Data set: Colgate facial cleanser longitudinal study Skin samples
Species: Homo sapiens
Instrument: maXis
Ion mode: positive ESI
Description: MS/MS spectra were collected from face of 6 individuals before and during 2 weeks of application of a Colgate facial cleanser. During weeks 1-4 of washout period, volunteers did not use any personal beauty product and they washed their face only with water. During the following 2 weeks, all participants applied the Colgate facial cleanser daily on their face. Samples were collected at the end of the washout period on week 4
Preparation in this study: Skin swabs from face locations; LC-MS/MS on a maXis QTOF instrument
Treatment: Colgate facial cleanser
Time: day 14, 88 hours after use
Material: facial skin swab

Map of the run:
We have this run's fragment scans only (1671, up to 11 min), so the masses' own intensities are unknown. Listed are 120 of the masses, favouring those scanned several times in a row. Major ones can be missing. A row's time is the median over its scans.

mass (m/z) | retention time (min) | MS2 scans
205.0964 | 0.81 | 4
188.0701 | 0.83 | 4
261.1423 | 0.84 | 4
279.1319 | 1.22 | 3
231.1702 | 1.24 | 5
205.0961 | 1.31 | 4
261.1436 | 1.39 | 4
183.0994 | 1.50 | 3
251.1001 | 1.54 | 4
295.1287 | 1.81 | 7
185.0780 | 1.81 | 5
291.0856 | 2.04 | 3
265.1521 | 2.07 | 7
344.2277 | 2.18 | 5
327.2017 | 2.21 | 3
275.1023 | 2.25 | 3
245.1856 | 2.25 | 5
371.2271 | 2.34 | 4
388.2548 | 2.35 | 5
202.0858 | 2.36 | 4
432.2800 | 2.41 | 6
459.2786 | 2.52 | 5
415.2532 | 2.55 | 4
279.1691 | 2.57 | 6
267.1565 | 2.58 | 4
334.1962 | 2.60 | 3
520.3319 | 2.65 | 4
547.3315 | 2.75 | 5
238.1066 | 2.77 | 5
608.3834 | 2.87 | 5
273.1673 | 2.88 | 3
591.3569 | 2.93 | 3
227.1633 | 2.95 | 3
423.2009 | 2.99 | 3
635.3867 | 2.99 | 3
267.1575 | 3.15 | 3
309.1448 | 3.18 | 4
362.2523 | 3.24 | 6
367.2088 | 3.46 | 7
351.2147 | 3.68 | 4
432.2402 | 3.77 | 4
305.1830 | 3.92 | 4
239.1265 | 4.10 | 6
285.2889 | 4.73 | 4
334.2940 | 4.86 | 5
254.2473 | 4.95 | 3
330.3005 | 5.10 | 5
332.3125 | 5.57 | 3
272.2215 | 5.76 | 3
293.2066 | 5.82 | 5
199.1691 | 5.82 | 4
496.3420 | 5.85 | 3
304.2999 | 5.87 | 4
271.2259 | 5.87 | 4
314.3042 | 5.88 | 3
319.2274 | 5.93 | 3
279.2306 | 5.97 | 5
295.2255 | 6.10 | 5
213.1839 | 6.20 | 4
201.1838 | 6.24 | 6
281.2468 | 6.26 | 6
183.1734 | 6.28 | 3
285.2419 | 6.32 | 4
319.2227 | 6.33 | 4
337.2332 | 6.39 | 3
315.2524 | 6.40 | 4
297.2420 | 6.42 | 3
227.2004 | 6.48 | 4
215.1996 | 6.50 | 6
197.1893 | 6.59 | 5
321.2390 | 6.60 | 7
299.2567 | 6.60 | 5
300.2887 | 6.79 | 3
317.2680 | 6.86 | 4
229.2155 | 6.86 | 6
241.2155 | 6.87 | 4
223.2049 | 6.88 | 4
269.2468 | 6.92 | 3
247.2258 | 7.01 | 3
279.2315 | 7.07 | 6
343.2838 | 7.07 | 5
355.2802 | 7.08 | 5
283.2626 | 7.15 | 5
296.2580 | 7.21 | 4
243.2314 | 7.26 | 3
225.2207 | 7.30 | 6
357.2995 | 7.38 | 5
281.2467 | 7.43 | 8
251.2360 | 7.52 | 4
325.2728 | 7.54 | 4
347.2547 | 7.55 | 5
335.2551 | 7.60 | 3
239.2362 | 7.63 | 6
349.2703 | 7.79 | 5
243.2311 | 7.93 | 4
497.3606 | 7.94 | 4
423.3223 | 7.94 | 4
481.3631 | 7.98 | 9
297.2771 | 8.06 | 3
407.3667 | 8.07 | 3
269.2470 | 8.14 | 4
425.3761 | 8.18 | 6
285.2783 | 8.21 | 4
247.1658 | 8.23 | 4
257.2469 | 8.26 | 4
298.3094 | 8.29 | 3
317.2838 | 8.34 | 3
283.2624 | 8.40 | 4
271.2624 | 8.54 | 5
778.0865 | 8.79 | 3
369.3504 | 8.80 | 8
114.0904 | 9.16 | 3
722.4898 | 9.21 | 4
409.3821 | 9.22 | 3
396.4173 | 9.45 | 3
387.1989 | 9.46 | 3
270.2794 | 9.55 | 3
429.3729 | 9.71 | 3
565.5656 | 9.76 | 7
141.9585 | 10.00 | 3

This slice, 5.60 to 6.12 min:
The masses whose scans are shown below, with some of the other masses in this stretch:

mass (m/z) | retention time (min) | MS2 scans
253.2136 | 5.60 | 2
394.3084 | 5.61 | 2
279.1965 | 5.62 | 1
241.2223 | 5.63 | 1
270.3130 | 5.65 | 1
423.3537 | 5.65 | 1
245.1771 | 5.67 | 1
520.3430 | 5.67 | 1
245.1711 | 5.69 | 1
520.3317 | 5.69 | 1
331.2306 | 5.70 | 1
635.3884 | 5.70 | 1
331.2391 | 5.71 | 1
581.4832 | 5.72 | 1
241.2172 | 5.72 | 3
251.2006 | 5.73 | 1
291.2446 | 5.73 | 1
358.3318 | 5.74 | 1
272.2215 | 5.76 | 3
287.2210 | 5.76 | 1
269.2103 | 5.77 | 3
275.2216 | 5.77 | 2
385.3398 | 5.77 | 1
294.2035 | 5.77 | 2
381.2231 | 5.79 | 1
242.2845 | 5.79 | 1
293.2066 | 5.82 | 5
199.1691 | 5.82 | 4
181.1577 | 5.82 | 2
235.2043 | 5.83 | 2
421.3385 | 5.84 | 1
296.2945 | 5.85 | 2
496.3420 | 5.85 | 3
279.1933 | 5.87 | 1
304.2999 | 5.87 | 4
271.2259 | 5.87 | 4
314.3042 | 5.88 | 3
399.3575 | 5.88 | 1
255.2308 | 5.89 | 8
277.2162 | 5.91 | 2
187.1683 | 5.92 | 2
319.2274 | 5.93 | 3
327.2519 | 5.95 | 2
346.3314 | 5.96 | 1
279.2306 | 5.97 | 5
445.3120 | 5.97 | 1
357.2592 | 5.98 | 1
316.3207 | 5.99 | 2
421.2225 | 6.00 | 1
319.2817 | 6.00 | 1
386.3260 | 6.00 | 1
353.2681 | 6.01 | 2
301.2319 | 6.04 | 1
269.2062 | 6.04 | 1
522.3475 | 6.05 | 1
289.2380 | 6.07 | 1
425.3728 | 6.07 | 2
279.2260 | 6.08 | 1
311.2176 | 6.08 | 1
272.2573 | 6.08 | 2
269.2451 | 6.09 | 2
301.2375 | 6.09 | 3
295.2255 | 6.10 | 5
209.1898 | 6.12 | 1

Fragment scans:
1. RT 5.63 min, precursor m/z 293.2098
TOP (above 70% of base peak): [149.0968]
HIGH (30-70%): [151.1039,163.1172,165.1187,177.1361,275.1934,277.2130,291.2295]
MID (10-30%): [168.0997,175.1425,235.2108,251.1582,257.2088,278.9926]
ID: Low-mass fragments fit 149.0968 C10H13O+.

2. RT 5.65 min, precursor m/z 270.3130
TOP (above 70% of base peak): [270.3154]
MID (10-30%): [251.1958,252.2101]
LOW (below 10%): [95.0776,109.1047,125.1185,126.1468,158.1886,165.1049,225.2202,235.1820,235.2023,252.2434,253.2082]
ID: Ion formula probably C18H40N+. A better scan would help confirm this.

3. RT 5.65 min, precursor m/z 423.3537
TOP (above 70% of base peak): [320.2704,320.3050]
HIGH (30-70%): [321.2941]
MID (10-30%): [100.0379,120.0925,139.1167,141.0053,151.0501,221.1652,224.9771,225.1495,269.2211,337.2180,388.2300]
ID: Ion formula probably C25H47N2O3+. A better scan would help confirm this. (p = 0.71).
Possible structures (probability):
CCCCCCC(O)CC=CCCCCCCCC(=O)NCCC[N+](C)(C)CC(=O)[O-] as [M+H-H2O]+: 0.27
CCCCCC=CCC=CCCCCCCCC(=O)NCCC[N+](C)(C)CC(=O)[O-] as [M+H]+: 0.06
other: 0.67
Peaks:
100.0379: C4H6NO2+
151.0501: C7H7N2O2+
221.1652: C13H21N2O+
225.1495: C13H21O3+
269.2211: C15H29N2O2+

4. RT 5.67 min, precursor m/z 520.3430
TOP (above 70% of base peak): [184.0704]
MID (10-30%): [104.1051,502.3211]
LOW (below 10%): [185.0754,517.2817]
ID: The ion is C26H51NO7P+. A better scan would help confirm this.

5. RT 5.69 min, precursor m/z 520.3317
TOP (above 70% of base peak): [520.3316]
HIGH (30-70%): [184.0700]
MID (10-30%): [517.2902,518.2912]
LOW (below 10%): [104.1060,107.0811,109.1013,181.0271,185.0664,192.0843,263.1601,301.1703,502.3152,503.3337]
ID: Low-mass fragments fit 109.1013 C8H13+, 104.1060 C5H14NO+.

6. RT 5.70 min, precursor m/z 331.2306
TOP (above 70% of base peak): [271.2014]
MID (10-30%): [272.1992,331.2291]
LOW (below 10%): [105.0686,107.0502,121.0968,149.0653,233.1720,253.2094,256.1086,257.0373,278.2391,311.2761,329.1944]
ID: Ion formula probably C18H35O3S+. A better scan would help confirm this. Much of the strong signal is not assigned to this ion.

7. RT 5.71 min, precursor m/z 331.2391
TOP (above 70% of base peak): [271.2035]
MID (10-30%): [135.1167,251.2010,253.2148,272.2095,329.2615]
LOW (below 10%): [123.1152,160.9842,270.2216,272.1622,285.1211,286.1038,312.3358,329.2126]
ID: Low-mass fragments fit 135.1167 C10H15+. Candidate ion formulas, none certain: C20H31N2O2+ 0.39.

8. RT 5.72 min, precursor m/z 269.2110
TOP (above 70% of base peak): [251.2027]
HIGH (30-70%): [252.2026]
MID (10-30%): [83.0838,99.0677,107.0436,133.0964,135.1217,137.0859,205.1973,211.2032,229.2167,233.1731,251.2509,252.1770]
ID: Ion formula probably C16H29O3+. A better scan would help confirm this. Much of the strong signal is not assigned to this ion.

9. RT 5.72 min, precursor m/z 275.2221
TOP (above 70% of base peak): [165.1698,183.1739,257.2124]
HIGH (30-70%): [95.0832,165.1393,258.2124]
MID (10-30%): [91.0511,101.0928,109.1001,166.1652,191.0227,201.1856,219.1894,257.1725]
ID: A weak lead: MG 12:0, C15H30O4, [M+H]+. Much of the strong signal is not assigned to this ion.

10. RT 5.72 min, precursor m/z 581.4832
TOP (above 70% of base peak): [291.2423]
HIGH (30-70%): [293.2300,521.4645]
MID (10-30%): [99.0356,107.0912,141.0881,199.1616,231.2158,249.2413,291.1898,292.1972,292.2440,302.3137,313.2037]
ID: The ion at 291.2423 would be the monomer if this is a proton-bound dimer. Precursor loses C2H4O2 to 521.4645.

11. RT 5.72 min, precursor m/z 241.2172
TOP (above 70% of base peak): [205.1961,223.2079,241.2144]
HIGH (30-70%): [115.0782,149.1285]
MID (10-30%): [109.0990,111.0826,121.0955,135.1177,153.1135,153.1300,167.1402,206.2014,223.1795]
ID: Ion formula probably C15H29O2+. Much of the strong signal is not assigned to this ion.

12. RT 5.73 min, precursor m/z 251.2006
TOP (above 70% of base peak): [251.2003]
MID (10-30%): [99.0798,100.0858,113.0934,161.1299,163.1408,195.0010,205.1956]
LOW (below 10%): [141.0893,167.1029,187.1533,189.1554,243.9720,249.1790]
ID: Ion formula probably C16H27O2+. A better scan would help confirm this.

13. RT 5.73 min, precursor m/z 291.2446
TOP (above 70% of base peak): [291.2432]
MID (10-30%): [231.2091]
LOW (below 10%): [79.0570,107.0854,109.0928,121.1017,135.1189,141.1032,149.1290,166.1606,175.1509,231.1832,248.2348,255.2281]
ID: Ion formula probably C18H31N2O+. A better scan would help confirm this.

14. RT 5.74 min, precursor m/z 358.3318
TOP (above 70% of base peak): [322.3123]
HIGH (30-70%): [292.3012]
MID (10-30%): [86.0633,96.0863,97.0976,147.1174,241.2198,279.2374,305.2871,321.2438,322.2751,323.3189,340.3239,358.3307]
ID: The ion is C21H44NO3+. (p = 0.94).
Peaks:
147.1174: C11H15+
292.3012: C20H38N+
322.3123: C21H40NO+ loss of 2 H2O
358.3307: precursor

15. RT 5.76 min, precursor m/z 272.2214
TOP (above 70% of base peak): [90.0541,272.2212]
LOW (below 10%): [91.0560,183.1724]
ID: Ion C15H30NO3+, likely [M+H]+ of C15H29NO3; structure open. A better scan would help confirm this. (p = 0.84).
Possible structures for C15H29NO3 [M+H]+ (probability):
N-Dodecanoyl-N-methylglycine, CCCCCCCCCCCC(=O)N(C)CC(=O)O: 0.08
2-(dodecanoylamino)propanoic acid, CCCCCCCCCCCC(=O)NC(C)C(=O)O: 0.05
other: 0.87
Peaks:
90.0541: C3H8NO2+
272.2212: precursor

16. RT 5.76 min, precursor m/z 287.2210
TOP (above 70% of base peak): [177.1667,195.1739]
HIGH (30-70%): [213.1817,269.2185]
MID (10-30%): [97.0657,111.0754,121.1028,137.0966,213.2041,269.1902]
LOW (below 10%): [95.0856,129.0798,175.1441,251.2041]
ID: Ion C16H31O4+, likely [M+H]+ of C16H30O4; structure open. Much of the strong signal is not assigned to this ion.

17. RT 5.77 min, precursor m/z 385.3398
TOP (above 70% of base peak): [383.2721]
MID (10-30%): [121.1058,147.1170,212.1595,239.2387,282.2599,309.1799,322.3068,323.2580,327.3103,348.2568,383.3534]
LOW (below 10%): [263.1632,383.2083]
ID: Ion formula probably C22H45N2O3+. A better scan would help confirm this. Much of the strong signal is not assigned to this ion.

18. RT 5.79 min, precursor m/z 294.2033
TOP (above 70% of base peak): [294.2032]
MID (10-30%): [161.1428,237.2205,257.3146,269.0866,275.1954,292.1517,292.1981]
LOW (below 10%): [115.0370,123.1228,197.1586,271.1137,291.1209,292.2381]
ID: Comes out with scan 15, and the two masses fit one molecule, C15H29NO3, as [M+H]+ there and [M+Na]+ here. Going by this scan only: Ion formula probably C17H28NO3+. A better scan would help confirm this.

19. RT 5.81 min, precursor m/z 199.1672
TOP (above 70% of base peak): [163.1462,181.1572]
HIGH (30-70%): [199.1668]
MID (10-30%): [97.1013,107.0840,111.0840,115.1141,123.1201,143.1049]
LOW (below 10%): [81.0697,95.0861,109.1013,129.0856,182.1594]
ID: Precursor loses H2O to 181.1572, 2 H2O to 163.1462, C4H8 to 143.1049. Low-mass fragments fit 81.0697 C6H9+.

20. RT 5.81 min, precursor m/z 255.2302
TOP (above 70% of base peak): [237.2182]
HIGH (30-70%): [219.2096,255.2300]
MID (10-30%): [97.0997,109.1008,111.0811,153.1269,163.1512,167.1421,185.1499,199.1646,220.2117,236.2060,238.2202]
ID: The ion is C16H31O2+.

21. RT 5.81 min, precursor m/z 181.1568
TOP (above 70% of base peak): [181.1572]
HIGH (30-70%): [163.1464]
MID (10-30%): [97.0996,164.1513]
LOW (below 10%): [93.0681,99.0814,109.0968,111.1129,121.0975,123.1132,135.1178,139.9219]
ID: Ion formula probably C12H21O+. A better scan would help confirm this.

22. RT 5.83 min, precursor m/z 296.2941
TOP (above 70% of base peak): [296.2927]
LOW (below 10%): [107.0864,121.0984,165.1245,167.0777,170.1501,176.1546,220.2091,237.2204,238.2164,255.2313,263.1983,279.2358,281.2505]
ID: Ion formula probably C19H38NO+. A better scan would help confirm this.

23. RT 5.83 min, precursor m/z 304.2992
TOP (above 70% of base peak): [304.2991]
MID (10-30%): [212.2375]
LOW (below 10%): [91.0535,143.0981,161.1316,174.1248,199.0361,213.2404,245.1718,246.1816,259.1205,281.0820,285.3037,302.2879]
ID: [M]+ of C21H38N; a weak lead is Benzododecinium, CCCCCCCCCCCC[N+](C)(C)Cc1ccccc1 or something close to it. (p = 0.61). Class: Benzene and substituted derivatives. A better scan would help confirm this.
Peaks:
91.0535: C7H7+
161.1316: C12H17+
212.2375: C14H30N+ loss of C7H8
304.2991: precursor

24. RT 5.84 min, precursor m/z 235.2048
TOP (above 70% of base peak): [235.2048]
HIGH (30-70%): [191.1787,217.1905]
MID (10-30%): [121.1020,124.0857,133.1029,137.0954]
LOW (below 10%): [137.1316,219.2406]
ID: The ion is C16H27O+. (p = 0.92).
Possible structures for C16H26O [M+H]+ (probability):
CC1=CCC2C(C)(C)CCCC2(C)C1CC=O: 0.11
C=C1CC2(C)OC3(CC2C(C)C)C(C)CCC13: 0.04
other: 0.85
Peaks:
121.1020: C9H13+
137.0954: C9H13O+ loss of C7H14
137.1316: C10H17+ loss of C6H10O
191.1787: C14H23+ loss of C2H4O
235.2048: precursor

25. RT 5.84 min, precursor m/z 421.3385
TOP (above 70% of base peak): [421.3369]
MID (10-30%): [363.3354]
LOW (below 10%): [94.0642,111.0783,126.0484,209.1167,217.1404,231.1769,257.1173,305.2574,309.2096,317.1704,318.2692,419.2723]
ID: Ion formula probably C23H46N2NaO3+. A better scan would help confirm this.

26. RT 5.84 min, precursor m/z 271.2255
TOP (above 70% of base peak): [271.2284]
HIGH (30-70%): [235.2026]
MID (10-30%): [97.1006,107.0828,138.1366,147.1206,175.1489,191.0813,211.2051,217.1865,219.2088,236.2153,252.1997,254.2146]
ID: Ion formula probably C16H31O3+.

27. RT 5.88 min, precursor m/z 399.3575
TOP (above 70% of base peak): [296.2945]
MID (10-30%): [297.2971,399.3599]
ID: Likely pendecamaine, CCCCCCCCCCCCCCCC(=O)NCCC[N+](C)(C)CC(=O)[O-] or a close isomer (C23H46N2O3, [M+H]+). (p = 0.80). Class: Carboxylic acids and derivatives.
Peaks:
296.2945: C19H38NO+
399.3599: precursor

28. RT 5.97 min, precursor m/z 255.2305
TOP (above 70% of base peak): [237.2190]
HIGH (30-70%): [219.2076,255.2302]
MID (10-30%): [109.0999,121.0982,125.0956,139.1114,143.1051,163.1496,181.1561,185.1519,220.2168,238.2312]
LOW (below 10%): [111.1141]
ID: The ion is C16H31O2+. (p = 0.99).
Peaks:
109.0999: C8H13+
125.0956: C8H13O+
139.1114: C9H15O+
143.1051: C8H15O2+
185.1519: C11H21O2+ loss of C5H10
237.2190: C16H29O+ loss of H2O
255.2302: precursor

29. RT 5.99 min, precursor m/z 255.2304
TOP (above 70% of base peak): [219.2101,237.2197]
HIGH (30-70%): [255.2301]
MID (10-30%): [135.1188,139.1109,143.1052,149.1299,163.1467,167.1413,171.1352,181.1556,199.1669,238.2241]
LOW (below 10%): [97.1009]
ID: The ion is C16H31O2+. (p = 1.00).
Peaks:
97.1009: C7H13+
139.1109: C9H15O+
143.1052: C8H15O2+
219.2101: C16H27+ loss of 2 H2O
237.2197: C16H29O+ loss of H2O
255.2301: precursor

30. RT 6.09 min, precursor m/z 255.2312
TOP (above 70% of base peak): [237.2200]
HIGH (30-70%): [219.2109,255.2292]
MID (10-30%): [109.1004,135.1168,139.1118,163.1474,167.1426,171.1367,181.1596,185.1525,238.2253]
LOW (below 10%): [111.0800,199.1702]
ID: The ion is C16H31O2+. (p = 1.00).
Peaks:
109.1004: C8H13+
111.0800: C7H11O+
135.1168: C10H15+
139.1118: C9H15O+
167.1426: C11H19O+ loss of C5H12O
171.1367: C10H19O2+ loss of C6H12
181.1596: C12H21O+ loss of C4H10O
185.1525: C11H21O2+ loss of C5H10
199.1702: C12H23O2+ loss of C4H8
219.2109: C16H27+ loss of 2 H2O
237.2200: C16H29O+ loss of H2O
255.2292: precursor

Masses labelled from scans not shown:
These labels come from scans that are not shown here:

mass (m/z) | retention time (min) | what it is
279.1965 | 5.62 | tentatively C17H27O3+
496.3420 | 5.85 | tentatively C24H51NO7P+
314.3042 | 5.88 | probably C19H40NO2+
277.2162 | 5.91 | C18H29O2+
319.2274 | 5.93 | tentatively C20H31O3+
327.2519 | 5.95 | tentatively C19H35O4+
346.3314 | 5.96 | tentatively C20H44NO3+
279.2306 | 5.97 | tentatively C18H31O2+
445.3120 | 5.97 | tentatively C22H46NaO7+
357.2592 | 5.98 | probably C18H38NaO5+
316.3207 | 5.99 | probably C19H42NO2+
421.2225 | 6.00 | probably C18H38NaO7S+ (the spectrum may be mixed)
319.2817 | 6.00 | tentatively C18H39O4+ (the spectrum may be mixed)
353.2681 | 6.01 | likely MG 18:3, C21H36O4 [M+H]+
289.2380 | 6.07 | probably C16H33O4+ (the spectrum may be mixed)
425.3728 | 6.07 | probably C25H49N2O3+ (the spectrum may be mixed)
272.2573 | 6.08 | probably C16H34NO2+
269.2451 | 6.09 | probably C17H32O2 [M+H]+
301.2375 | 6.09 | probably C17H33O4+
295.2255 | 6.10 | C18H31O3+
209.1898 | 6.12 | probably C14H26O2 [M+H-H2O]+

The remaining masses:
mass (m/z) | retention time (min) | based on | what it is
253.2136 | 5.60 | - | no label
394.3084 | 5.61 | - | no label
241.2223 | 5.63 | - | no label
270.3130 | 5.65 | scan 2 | tentatively C18H40N+
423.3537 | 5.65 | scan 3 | tentatively C25H47N2O3+
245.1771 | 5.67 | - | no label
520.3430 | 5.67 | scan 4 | probably C26H51NO7P+
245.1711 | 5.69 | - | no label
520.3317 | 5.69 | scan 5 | no label
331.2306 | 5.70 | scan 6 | tentatively C18H35O3S+ (the spectrum may be mixed)
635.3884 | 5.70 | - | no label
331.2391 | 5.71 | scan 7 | no label
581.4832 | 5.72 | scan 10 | no label
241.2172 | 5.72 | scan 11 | tentatively C15H29O2+ (the spectrum may be mixed)
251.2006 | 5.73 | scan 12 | tentatively C16H27O2+
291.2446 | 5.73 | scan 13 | tentatively C18H31N2O+
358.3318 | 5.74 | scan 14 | C21H44NO3+
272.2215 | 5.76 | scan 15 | probably C15H29NO3 [M+H]+
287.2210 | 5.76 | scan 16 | probably C16H30O4 [M+H]+ (the spectrum may be mixed)
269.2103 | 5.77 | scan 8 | tentatively C16H29O3+ (the spectrum may be mixed)
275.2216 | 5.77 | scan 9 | tentatively MG 12:0, C15H30O4 [M+H]+ (the spectrum may be mixed)
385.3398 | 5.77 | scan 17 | tentatively C22H45N2O3+ (the spectrum may be mixed)
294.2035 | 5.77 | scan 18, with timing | tentatively C17H28NO3+, though it may just be [M+Na]+ of the molecule that gives 272.2215 (C15H29NO3)
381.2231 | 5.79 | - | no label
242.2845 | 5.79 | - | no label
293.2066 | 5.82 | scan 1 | no label
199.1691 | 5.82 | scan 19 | no label
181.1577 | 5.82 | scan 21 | tentatively C12H21O+
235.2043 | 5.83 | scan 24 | C16H27O+
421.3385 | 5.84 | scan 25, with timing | probably [M+Na]+ of the molecule that gives 399.3575 (likely pendecamaine or an isomer), usually a lab contaminant
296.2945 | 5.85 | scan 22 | tentatively C19H38NO+
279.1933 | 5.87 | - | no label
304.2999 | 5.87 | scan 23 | tentatively Benzododecinium or an isomer, C21H38N [M]+, usually a lab contaminant
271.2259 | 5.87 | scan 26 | tentatively C16H31O3+
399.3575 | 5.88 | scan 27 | likely pendecamaine or an isomer, C23H46N2O3 [M+H]+, usually a lab contaminant
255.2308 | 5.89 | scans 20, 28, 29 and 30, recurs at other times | probably C16H31O2+ (perhaps background, or a peak's tail)
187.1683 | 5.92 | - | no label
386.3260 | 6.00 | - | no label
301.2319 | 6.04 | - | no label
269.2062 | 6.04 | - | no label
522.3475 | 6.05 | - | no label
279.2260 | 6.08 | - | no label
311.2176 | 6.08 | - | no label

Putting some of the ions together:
- At 5.88 min, 2 masses probably come from one molecule, likely pendecamaine or an isomer (C23H46N2O3), usually a lab contaminant: 399.3575 [M+H]+ and 421.3385 [M+Na]+.